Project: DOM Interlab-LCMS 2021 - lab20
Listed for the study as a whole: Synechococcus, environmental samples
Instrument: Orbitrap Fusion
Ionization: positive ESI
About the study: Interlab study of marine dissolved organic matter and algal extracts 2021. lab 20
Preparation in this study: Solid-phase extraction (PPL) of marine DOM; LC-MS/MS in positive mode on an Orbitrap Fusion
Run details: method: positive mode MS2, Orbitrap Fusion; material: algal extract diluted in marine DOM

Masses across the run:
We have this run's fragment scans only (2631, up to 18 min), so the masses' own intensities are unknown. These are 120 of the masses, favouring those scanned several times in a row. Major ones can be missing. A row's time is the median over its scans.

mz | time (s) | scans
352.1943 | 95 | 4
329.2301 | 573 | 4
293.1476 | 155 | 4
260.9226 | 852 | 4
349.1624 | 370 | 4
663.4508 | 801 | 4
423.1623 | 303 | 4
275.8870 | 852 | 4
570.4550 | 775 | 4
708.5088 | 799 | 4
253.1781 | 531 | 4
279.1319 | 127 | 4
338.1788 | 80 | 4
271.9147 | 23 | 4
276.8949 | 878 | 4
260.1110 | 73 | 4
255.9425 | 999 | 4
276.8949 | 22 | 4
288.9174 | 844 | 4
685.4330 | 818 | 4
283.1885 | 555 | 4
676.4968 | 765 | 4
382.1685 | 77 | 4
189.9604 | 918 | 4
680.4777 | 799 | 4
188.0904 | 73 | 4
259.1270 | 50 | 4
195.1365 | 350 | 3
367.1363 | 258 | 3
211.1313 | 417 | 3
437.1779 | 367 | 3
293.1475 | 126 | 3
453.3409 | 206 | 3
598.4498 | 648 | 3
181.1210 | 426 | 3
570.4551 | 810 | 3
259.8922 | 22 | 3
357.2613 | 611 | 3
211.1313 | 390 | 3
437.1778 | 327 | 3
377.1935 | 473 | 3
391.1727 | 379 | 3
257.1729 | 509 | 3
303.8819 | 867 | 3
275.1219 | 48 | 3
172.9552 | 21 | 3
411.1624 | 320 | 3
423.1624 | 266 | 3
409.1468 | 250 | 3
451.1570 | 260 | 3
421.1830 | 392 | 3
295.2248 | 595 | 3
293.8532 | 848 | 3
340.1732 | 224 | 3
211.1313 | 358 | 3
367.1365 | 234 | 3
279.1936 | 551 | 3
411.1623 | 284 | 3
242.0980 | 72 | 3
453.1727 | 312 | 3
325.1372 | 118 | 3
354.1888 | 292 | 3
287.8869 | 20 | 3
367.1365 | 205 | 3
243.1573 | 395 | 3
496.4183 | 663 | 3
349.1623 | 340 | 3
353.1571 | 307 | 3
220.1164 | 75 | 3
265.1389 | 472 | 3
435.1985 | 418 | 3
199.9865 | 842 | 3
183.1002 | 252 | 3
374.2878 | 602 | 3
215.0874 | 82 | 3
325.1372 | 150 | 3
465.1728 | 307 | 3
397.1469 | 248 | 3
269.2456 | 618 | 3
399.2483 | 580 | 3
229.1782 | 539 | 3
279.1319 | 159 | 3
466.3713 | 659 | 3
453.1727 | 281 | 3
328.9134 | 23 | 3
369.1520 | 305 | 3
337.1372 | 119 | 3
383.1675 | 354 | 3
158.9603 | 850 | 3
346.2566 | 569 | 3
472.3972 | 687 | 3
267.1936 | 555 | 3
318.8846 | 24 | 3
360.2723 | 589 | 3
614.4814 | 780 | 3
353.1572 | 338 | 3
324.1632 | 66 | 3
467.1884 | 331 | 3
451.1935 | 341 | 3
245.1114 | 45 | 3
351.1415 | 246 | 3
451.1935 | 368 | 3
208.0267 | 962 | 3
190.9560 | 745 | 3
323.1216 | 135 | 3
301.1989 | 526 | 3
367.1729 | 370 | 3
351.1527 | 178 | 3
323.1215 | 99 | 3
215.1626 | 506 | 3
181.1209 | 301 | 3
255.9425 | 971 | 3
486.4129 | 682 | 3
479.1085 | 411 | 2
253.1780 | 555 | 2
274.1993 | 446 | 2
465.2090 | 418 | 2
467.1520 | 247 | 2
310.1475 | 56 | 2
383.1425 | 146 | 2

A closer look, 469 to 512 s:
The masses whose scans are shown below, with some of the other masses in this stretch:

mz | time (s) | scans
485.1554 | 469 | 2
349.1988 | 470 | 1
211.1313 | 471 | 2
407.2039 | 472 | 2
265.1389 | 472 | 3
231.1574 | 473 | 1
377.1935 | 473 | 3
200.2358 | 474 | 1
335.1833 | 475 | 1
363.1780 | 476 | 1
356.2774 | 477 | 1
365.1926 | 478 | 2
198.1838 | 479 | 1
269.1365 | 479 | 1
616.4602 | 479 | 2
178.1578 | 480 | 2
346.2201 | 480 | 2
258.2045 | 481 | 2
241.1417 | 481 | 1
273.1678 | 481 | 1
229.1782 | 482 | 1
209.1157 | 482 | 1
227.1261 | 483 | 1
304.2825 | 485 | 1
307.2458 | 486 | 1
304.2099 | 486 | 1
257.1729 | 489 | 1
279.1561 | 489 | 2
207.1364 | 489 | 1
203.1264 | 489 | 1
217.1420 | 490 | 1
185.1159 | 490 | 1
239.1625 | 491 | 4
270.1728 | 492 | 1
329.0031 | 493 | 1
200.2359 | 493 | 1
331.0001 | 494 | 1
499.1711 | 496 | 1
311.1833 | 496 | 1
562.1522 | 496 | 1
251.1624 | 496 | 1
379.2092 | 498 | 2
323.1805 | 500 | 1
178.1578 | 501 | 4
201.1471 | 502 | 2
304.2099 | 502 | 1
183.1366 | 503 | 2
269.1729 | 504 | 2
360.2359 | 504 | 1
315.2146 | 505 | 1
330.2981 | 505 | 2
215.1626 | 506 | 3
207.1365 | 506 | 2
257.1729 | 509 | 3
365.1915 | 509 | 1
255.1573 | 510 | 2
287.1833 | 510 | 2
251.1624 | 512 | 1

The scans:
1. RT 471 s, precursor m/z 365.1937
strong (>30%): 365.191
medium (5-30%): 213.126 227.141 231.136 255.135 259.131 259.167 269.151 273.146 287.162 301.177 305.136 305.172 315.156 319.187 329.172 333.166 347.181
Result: C20H29O6+; most likely C20H28O6 as [M+H]+. No structure assigned. Estimated probability 0.88.
Peak assignments: 365.191 = C20H29O6+ (precursor); 347.181 = C20H27O5+ (H2O lost); 333.166 = C19H25O5+ (CH4O lost); 329.172 = C20H25O4+ (2 H2O lost); 319.187 = C19H27O4+ (CH2O2 lost); 315.156 = C19H23O4+; 305.172 = C18H25O4+ (C2H4O2 lost); 305.136 = C17H21O5+ (C3H8O lost); 301.177 = C19H25O3+ (CH2O2 + H2O lost); 287.162 = C18H23O3+ (C2H6O3 lost); 273.146 = C17H21O3+ (C3H8O3 lost); 269.151 = C18H21O2+; 259.167 = C17H23O2+ (C3H6O4 lost); 259.131 = C16H19O3+ (C4H10O3 lost); 255.135 = C17H19O2+; 231.136 = C15H19O2+ (C5H10O4 lost); 227.141 = C16H19O+ (C4H10O5 lost); 213.126 = C15H17O+ (C5H12O5 lost)

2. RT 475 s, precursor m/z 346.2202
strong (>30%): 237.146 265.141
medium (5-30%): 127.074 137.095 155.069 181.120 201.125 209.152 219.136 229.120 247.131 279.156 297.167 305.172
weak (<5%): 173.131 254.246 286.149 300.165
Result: The ion is C17H32NO6+. Estimated probability 1.00.
Peak assignments: 297.167 = C16H25O5+; 279.156 = C16H23O4+; 265.141 = C15H21O4+; 247.131 = C15H19O3+; 237.146 = C14H21O3+; 229.120 = C15H17O2+; 219.136 = C14H19O2+; 209.152 = C13H21O2+ (C4H11NO4 lost); 201.125 = C14H17O+; 181.120 = C11H17O2+ (C6H15NO4 lost); 155.069 = C8H11O3+ (C9H21NO3 lost); 137.095 = C9H13O+; 127.074 = C7H11O2+

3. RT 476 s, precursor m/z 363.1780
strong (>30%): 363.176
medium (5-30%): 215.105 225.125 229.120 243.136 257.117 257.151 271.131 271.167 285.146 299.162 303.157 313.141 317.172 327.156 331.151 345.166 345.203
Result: C20H27O6+; most likely C20H26O6 as [M+H]+. No structure assigned. Estimated probability 0.87.
Peak assignments: 363.176 = C20H27O6+ (precursor); 345.166 = C20H25O5+ (H2O lost); 331.151 = C19H23O5+ (CH4O lost); 327.156 = C20H23O4+ (2 H2O lost); 317.172 = C19H25O4+ (CH2O2 lost); 313.141 = C19H21O4+; 303.157 = C18H23O4+ (C2H4O2 lost); 299.162 = C19H23O3+ (CH2O2 + H2O lost); 285.146 = C18H21O3+ (C2H6O3 lost); 271.167 = C18H23O2+ (C2H4O4 lost); 271.131 = C17H19O3+ (C3H8O3 lost); 257.151 = C17H21O2+ (C3H6O4 lost); 243.136 = C16H19O2+ (C4H8O4 lost); 229.120 = C15H17O2+ (C5H10O4 lost); 225.125 = C16H17O+ (C4H10O5 lost); 215.105 = C14H15O2+ (C6H12O4 lost)

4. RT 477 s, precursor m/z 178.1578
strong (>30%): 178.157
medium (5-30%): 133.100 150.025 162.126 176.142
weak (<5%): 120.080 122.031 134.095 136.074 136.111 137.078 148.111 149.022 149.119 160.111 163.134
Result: C12H20N+; most likely C12H19N as [M+H]+. No structure assigned. Estimated probability 0.96. Class: Benzene and substituted derivatives.
Ranked candidates for C12H19N [M+H]+: 30% 2,6-Diisopropylaniline, CC(C)c1cccc(C(C)C)c1N; 70% none of these
Peak assignments: 178.157 = C12H20N+ (precursor); 162.126 = C11H16N+ (CH4 lost); 148.111 = C10H14N+ (C2H6 lost); 136.111 = C9H14N+ (C3H6 lost); 134.095 = C9H12N+ (C3H8 lost); 133.100 = C10H13+ (C2H7N lost); 120.080 = C8H10N+ (C4H10 lost)

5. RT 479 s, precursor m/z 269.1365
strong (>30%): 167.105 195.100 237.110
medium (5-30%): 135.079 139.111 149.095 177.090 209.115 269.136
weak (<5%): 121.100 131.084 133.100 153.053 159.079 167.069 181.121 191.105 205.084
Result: The ion is C14H21O5+. Estimated probability 1.00.
Peak assignments: 269.136 = C14H21O5+ (precursor); 237.110 = C13H17O4+ (CH4O lost); 209.115 = C12H17O3+ (C2H4O2 lost); 205.084 = C12H13O3+; 195.100 = C11H15O3+ (C3H6O2 lost); 177.090 = C11H13O2+ (C3H8O3 lost); 167.105 = C10H15O2+ (C4H6O3 lost); 149.095 = C10H13O+ (C4H8O4 lost); 139.111 = C9H15O+ (C5H6O4 lost); 135.079 = C9H11O+ (C5H10O4 lost)

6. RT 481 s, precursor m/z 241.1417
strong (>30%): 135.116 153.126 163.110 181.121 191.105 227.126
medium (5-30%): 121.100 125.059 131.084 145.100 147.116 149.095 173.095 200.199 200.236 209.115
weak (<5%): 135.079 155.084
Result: The ion is C13H21O4+. Estimated probability 1.00.
Peak assignments: 227.126 = C12H19O4+ (CH2 lost); 209.115 = C12H17O3+ (CH4O lost); 191.105 = C12H15O2+; 181.121 = C11H17O2+ (C2H4O2 lost); 173.095 = C12H13O+; 163.110 = C11H15O+ (C2H6O3 lost); 153.126 = C10H17O+ (C3H4O3 lost); 149.095 = C10H13O+ (C3H8O3 lost); 147.116 = C11H15+ (C2H6O4 lost); 145.100 = C11H13+; 135.116 = C10H15+ (C3H6O4 lost); 131.084 = C10H11+; 125.059 = C7H9O2+ (C6H12O2 lost); 121.100 = C9H13+ (C4H8O4 lost)

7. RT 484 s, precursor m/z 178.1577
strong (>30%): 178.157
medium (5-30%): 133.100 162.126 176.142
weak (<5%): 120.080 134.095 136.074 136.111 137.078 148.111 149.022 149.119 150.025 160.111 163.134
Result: C12H20N+; most likely C12H19N as [M+H]+. No structure assigned. Estimated probability 0.98. Class: Benzene and substituted derivatives.
Ranked candidates for C12H19N [M+H]+: 31% 2,6-Diisopropylaniline, CC(C)c1cccc(C(C)C)c1N; 69% none of these
Peak assignments: 178.157 = C12H20N+ (precursor); 162.126 = C11H16N+ (CH4 lost); 148.111 = C10H14N+ (C2H6 lost); 136.111 = C9H14N+ (C3H6 lost); 134.095 = C9H12N+ (C3H8 lost); 133.100 = C10H13+ (C2H7N lost); 120.080 = C8H10N+ (C4H10 lost)

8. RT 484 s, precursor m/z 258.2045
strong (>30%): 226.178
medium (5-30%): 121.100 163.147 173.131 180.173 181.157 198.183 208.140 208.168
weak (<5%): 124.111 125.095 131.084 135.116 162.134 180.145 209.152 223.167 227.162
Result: The ion is C14H28NO3+. Estimated probability 1.00. Class: Fatty Acyls.
Peak assignments: 226.178 = C13H24NO2+ (CH4O lost); 223.167 = C14H23O2+ (H2O + NH3 lost); 208.168 = C13H22NO+; 198.183 = C12H24NO+ (C2H4O2 lost); 181.157 = C12H21O+ (C2H7NO2 lost); 180.173 = C12H22N+ (C2H6O3 lost); 173.131 = C13H17+; 163.147 = C12H19+; 121.100 = C9H13+

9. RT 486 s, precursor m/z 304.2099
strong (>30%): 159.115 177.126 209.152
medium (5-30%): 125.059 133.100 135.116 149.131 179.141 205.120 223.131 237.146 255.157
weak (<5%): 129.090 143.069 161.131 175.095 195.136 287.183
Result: The ion is C15H30NO5+. Estimated probability 1.00.
Peak assignments: 287.183 = C15H27O5+ (NH3 lost); 255.157 = C14H23O4+; 237.146 = C14H21O3+; 223.131 = C13H19O3+; 209.152 = C13H21O2+; 205.120 = C13H17O2+; 179.141 = C12H19O+; 177.126 = C12H17O+; 175.095 = C8H15O4+ (C7H15NO lost); 161.131 = C12H17+; 159.115 = C12H15+; 149.131 = C11H17+; 143.069 = C7H11O3+ (C8H19NO2 lost); 135.116 = C10H15+; 133.100 = C10H13+; 125.059 = C7H9O2+

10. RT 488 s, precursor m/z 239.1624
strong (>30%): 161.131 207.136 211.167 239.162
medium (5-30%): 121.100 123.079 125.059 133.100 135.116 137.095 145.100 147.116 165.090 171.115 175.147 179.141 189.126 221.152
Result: The ion is C14H23O3+. Estimated probability 1.00.
Peak assignments: 239.162 = C14H23O3+ (precursor); 221.152 = C14H21O2+ (H2O lost); 211.167 = C13H23O2+ (CO lost); 207.136 = C13H19O2+ (CH4O lost); 189.126 = C13H17O+; 179.141 = C12H19O+ (C2H4O2 lost); 175.147 = C13H19+ (CH2O2 + H2O lost); 171.115 = C13H15+; 165.090 = C10H13O2+ (C4H10O lost); 161.131 = C12H17+ (C2H6O3 lost); 147.116 = C11H15+ (C3H8O3 lost); 145.100 = C11H13+; 137.095 = C9H13O+ (C5H10O2 lost); 135.116 = C10H15+ (C4H8O3 lost); 133.100 = C10H13+ (C4H10O3 lost); 125.059 = C7H9O2+ (C7H14O lost); 123.079 = C8H11O+ (C6H12O2 lost); 121.100 = C9H13+ (C5H10O3 lost)

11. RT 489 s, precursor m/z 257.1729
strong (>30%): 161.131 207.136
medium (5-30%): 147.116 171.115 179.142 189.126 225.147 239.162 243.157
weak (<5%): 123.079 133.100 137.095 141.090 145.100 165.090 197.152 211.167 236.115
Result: The ion is C14H25O4+. Estimated probability 1.00.
Peak assignments: 243.157 = C13H23O4+ (CH2 lost); 239.162 = C14H23O3+ (H2O lost); 225.147 = C13H21O3+ (CH4O lost); 207.136 = C13H19O2+; 189.126 = C13H17O+; 179.142 = C12H19O+ (C2H6O3 lost); 171.115 = C13H15+; 161.131 = C12H17+; 147.116 = C11H15+; 133.100 = C10H13+; 123.079 = C8H11O+ (C6H14O3 lost)

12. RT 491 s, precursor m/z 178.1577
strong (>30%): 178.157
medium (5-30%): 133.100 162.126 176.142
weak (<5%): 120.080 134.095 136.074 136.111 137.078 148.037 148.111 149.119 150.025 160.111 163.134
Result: C12H20N+; most likely C12H19N as [M+H]+. No structure assigned. Estimated probability 0.98. Class: Benzene and substituted derivatives.
Ranked candidates for C12H19N [M+H]+: 31% 2,6-Diisopropylaniline, CC(C)c1cccc(C(C)C)c1N; 69% none of these
Peak assignments: 178.157 = C12H20N+ (precursor); 162.126 = C11H16N+ (CH4 lost); 148.111 = C10H14N+ (C2H6 lost); 136.111 = C9H14N+ (C3H6 lost); 134.095 = C9H12N+ (C3H8 lost); 133.100 = C10H13+ (C2H7N lost); 120.080 = C8H10N+ (C4H10 lost)

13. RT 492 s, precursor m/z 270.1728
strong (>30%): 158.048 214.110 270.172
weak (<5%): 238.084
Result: [M+H]+ of C12H23N5S; best candidate, uncertain: CSc1nc(NC(C)(C)C)nc(NC(C)(C)C)n1. Estimated probability 0.51. Class: Triazines.
Ranked candidates for C12H23N5S [M+H]+: 51% CSc1nc(NC(C)(C)C)nc(NC(C)(C)C)n1; 49% none of these
Peak assignments: 270.172 = C12H24N5S+ (precursor); 214.110 = C8H16N5S+ (C4H8 lost)

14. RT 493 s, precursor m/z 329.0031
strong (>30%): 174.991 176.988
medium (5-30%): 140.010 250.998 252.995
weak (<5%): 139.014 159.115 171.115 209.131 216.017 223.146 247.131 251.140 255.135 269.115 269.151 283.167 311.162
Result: [M+H]+ of C9H18Cl3O4P; a weak lead is Tris(1-chloro-2-propyl)phosphate, CC(CCl)OP(=O)(OC(C)CCl)OC(C)CCl or something close to it. The selected precursor is its M+2 isotope peak. Estimated probability 0.51.

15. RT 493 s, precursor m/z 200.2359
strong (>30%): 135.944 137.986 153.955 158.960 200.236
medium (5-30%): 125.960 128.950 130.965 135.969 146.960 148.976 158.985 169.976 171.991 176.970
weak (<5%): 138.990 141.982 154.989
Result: Likely inorganic or metal-containing ion. Estimated probability 0.80.

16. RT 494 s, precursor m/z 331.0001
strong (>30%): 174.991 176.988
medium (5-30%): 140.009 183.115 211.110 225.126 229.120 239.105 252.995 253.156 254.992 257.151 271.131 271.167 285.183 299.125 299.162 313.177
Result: No annotation.

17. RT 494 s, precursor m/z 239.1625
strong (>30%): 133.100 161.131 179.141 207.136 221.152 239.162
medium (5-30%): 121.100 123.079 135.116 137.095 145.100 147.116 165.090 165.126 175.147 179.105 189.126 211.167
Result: The ion is C14H23O3+. Estimated probability 1.00.
Peak assignments: 239.162 = C14H23O3+ (precursor); 221.152 = C14H21O2+ (H2O lost); 211.167 = C13H23O2+ (CO lost); 207.136 = C13H19O2+ (CH4O lost); 189.126 = C13H17O+; 179.141 = C12H19O+ (C2H4O2 lost); 179.105 = C11H15O2+ (C3H8O lost); 175.147 = C13H19+ (CH2O2 + H2O lost); 165.126 = C11H17O+ (C3H6O2 lost); 165.090 = C10H13O2+ (C4H10O lost); 161.131 = C12H17+ (C2H6O3 lost); 147.116 = C11H15+ (C3H8O3 lost); 145.100 = C11H13+; 137.095 = C9H13O+ (C5H10O2 lost); 135.116 = C10H15+ (C4H8O3 lost); 133.100 = C10H13+ (C4H10O3 lost); 123.079 = C8H11O+ (C6H12O2 lost); 121.100 = C9H13+ (C5H10O3 lost)

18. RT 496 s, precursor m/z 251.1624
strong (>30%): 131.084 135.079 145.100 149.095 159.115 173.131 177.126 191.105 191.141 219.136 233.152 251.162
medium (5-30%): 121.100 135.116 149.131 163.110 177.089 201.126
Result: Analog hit: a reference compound | CC(C(=O)O)=C1CCC2(C)CCC(=O)C(C)C2C1=O | [M+H]+ | delta -13.9793 | +H2 -O. Ion C15H23O3+, neutral C15H22O3. The formula is firmer than the structure.
Peak assignments: 251.162 = C15H23O3+ (precursor); 233.152 = C15H21O2+ (H2O lost); 219.136 = C14H19O2+ (CH4O lost); 201.126 = C14H17O+; 191.141 = C13H19O+ (C2H4O2 lost); 191.105 = C12H15O2+ (C3H8O lost); 177.126 = C12H17O+ (C3H6O2 lost); 177.089 = C11H13O2+ (C4H10O lost); 173.131 = C13H17+ (C2H6O3 lost); 163.110 = C11H15O+ (C4H8O2 lost); 159.115 = C12H15+ (C3H8O3 lost); 149.131 = C11H17+ (C4H6O3 lost); 149.095 = C10H13O+ (C5H10O2 lost); 145.100 = C11H13+ (C4H10O3 lost); 135.116 = C10H15+ (C5H8O3 lost); 135.079 = C9H11O+ (C6H12O2 lost); 131.084 = C10H11+ (C5H12O3 lost); 121.100 = C9H13+ (C6H10O3 lost)

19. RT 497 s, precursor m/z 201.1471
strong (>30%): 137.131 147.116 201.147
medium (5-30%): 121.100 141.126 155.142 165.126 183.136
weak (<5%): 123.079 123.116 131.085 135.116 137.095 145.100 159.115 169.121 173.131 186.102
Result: The ion is C11H21O3+. Estimated probability 1.00.
Peak assignments: 201.147 = C11H21O3+ (precursor); 183.136 = C11H19O2+ (H2O lost); 165.126 = C11H17O+ (2 H2O lost); 155.142 = C10H19O+ (CH2O2 lost); 147.116 = C11H15+ (3 H2O lost); 141.126 = C9H17O+ (C2H4O2 lost); 137.131 = C10H17+ (CH2O2 + H2O lost); 121.100 = C9H13+

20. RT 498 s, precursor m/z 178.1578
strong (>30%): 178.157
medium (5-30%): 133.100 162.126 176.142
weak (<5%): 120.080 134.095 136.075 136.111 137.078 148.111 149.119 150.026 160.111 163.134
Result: C12H20N+; most likely C12H19N as [M+H]+. No structure assigned. Estimated probability 0.98. Class: Benzene and substituted derivatives.
Ranked candidates for C12H19N [M+H]+: 31% 2,6-Diisopropylaniline, CC(C)c1cccc(C(C)C)c1N; 69% none of these
Peak assignments: 178.157 = C12H20N+ (precursor); 162.126 = C11H16N+ (CH4 lost); 148.111 = C10H14N+ (C2H6 lost); 136.111 = C9H14N+ (C3H6 lost); 134.095 = C9H12N+ (C3H8 lost); 133.100 = C10H13+ (C2H7N lost); 120.080 = C8H10N+ (C4H10 lost)

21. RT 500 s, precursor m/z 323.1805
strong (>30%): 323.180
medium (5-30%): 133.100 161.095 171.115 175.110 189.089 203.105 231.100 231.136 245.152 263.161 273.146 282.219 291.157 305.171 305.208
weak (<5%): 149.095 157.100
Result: C16H28NaO5+; most likely C16H28O5 as [M+Na]+. No structure assigned. Another ion of the same compound would help confirm this. Estimated probability 0.84.
Peak assignments: 323.180 = C16H28NaO5+ (precursor); 263.161 = C16H23O3+; 245.152 = C16H21O2+; 231.136 = C15H19O2+; 203.105 = C13H15O2+; 175.110 = C12H15O+; 171.115 = C13H15+; 161.095 = C11H13O+; 157.100 = C12H13+; 149.095 = C10H13O+; 133.100 = C10H13+

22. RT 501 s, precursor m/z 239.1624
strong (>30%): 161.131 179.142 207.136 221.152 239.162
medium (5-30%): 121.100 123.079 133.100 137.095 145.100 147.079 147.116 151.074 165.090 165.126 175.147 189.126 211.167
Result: The ion is C14H23O3+. Estimated probability 1.00.
Peak assignments: 239.162 = C14H23O3+ (precursor); 221.152 = C14H21O2+ (H2O lost); 211.167 = C13H23O2+ (CO lost); 207.136 = C13H19O2+ (CH4O lost); 189.126 = C13H17O+; 179.142 = C12H19O+ (C2H4O2 lost); 175.147 = C13H19+ (CH2O2 + H2O lost); 165.126 = C11H17O+ (C3H6O2 lost); 165.090 = C10H13O2+ (C4H10O lost); 161.131 = C12H17+ (C2H6O3 lost); 151.074 = C9H11O2+ (C5H12O lost); 147.116 = C11H15+ (C3H8O3 lost); 145.100 = C11H13+; 137.095 = C9H13O+ (C5H10O2 lost); 133.100 = C10H13+ (C4H10O3 lost); 123.079 = C8H11O+ (C6H12O2 lost); 121.100 = C9H13+ (C5H10O3 lost)

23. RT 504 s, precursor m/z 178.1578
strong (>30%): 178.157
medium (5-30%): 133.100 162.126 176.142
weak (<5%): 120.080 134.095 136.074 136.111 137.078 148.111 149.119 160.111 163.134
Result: C12H20N+; most likely C12H19N as [M+H]+. No structure assigned. Estimated probability 0.98. Class: Benzene and substituted derivatives.
Ranked candidates for C12H19N [M+H]+: 31% 2,6-Diisopropylaniline, CC(C)c1cccc(C(C)C)c1N; 69% none of these
Peak assignments: 178.157 = C12H20N+ (precursor); 162.126 = C11H16N+ (CH4 lost); 148.111 = C10H14N+ (C2H6 lost); 136.111 = C9H14N+ (C3H6 lost); 134.095 = C9H12N+ (C3H8 lost); 133.100 = C10H13+ (C2H7N lost); 120.080 = C8H10N+ (C4H10 lost)

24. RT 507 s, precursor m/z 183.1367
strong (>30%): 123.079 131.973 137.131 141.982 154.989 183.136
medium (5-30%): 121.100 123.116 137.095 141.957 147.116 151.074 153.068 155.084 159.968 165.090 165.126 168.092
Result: The ion is C11H19O2+.

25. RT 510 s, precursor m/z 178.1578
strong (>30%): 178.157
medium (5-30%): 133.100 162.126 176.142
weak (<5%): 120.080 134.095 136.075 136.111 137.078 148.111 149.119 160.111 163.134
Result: C12H20N+; most likely C12H19N as [M+H]+. No structure assigned. Estimated probability 0.98. Class: Benzene and substituted derivatives.
Ranked candidates for C12H19N [M+H]+: 31% 2,6-Diisopropylaniline, CC(C)c1cccc(C(C)C)c1N; 69% none of these
Peak assignments: 178.157 = C12H20N+ (precursor); 162.126 = C11H16N+ (CH4 lost); 148.111 = C10H14N+ (C2H6 lost); 136.111 = C9H14N+ (C3H6 lost); 134.095 = C9H12N+ (C3H8 lost); 133.100 = C10H13+ (C2H7N lost); 120.080 = C8H10N+ (C4H10 lost)

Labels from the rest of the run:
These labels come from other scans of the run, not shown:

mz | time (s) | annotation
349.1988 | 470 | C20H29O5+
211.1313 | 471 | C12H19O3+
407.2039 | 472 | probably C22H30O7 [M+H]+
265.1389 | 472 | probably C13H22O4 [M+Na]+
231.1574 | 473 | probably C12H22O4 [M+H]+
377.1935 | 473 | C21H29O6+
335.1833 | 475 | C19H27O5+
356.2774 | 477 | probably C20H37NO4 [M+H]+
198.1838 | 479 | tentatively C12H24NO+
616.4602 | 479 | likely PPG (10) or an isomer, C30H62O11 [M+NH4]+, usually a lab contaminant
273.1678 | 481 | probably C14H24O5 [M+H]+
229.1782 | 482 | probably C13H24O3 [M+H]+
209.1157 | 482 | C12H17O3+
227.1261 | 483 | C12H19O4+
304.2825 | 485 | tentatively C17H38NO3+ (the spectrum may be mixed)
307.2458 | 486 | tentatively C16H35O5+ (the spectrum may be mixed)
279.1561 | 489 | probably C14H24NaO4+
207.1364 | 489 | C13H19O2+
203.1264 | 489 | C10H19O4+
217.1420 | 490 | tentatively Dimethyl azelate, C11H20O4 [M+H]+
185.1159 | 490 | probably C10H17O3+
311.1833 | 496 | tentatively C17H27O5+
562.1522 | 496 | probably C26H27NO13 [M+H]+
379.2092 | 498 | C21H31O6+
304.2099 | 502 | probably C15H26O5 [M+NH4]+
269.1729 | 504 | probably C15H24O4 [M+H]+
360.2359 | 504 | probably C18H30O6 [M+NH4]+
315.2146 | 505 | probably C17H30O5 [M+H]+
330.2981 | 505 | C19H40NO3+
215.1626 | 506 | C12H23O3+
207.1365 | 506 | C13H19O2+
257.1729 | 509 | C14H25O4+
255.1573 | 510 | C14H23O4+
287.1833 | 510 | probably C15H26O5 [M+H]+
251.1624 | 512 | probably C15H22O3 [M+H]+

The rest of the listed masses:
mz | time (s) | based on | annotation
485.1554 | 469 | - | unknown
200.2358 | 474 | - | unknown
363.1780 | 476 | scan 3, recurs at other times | probably C20H26O6 [M+H]+ (perhaps background, or a peak's tail)
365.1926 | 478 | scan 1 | probably C20H28O6 [M+H]+
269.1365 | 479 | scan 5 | C14H21O5+
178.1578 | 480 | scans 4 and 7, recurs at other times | probably C12H19N [M+H]+ (perhaps background, or a peak's tail)
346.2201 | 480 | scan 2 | C17H32NO6+
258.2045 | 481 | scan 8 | C14H28NO3+
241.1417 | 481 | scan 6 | C13H21O4+
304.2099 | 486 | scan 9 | C15H30NO5+
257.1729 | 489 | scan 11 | C14H25O4+
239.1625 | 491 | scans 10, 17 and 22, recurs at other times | C14H23O3+ (perhaps background, or a peak's tail)
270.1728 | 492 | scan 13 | tentatively CSc1nc(NC(C)(C)C)nc(NC(C)(C)C)n1, C12H23N5S [M+H]+
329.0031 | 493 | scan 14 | perhaps an isotope peak of C9H19Cl3O4P+
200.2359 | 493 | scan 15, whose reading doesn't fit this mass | unknown
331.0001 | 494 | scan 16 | unknown
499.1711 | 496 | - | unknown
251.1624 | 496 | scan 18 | probably C15H22O3 [M+H]+
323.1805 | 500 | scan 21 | probably C16H28O5 [M+Na]+
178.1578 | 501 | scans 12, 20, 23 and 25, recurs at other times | probably C12H19N [M+H]+ (perhaps background, or a peak's tail)
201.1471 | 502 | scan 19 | C11H21O3+
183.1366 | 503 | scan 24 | probably C11H19O2+
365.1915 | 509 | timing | probably [M+Na]+ of the molecule that gives 360.2359 (C18H30O6)

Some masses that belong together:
- At 504 s, 2 masses probably come from one molecule, C18H30O6: 360.2359 [M+NH4]+ and 365.1915 [M+Na]+.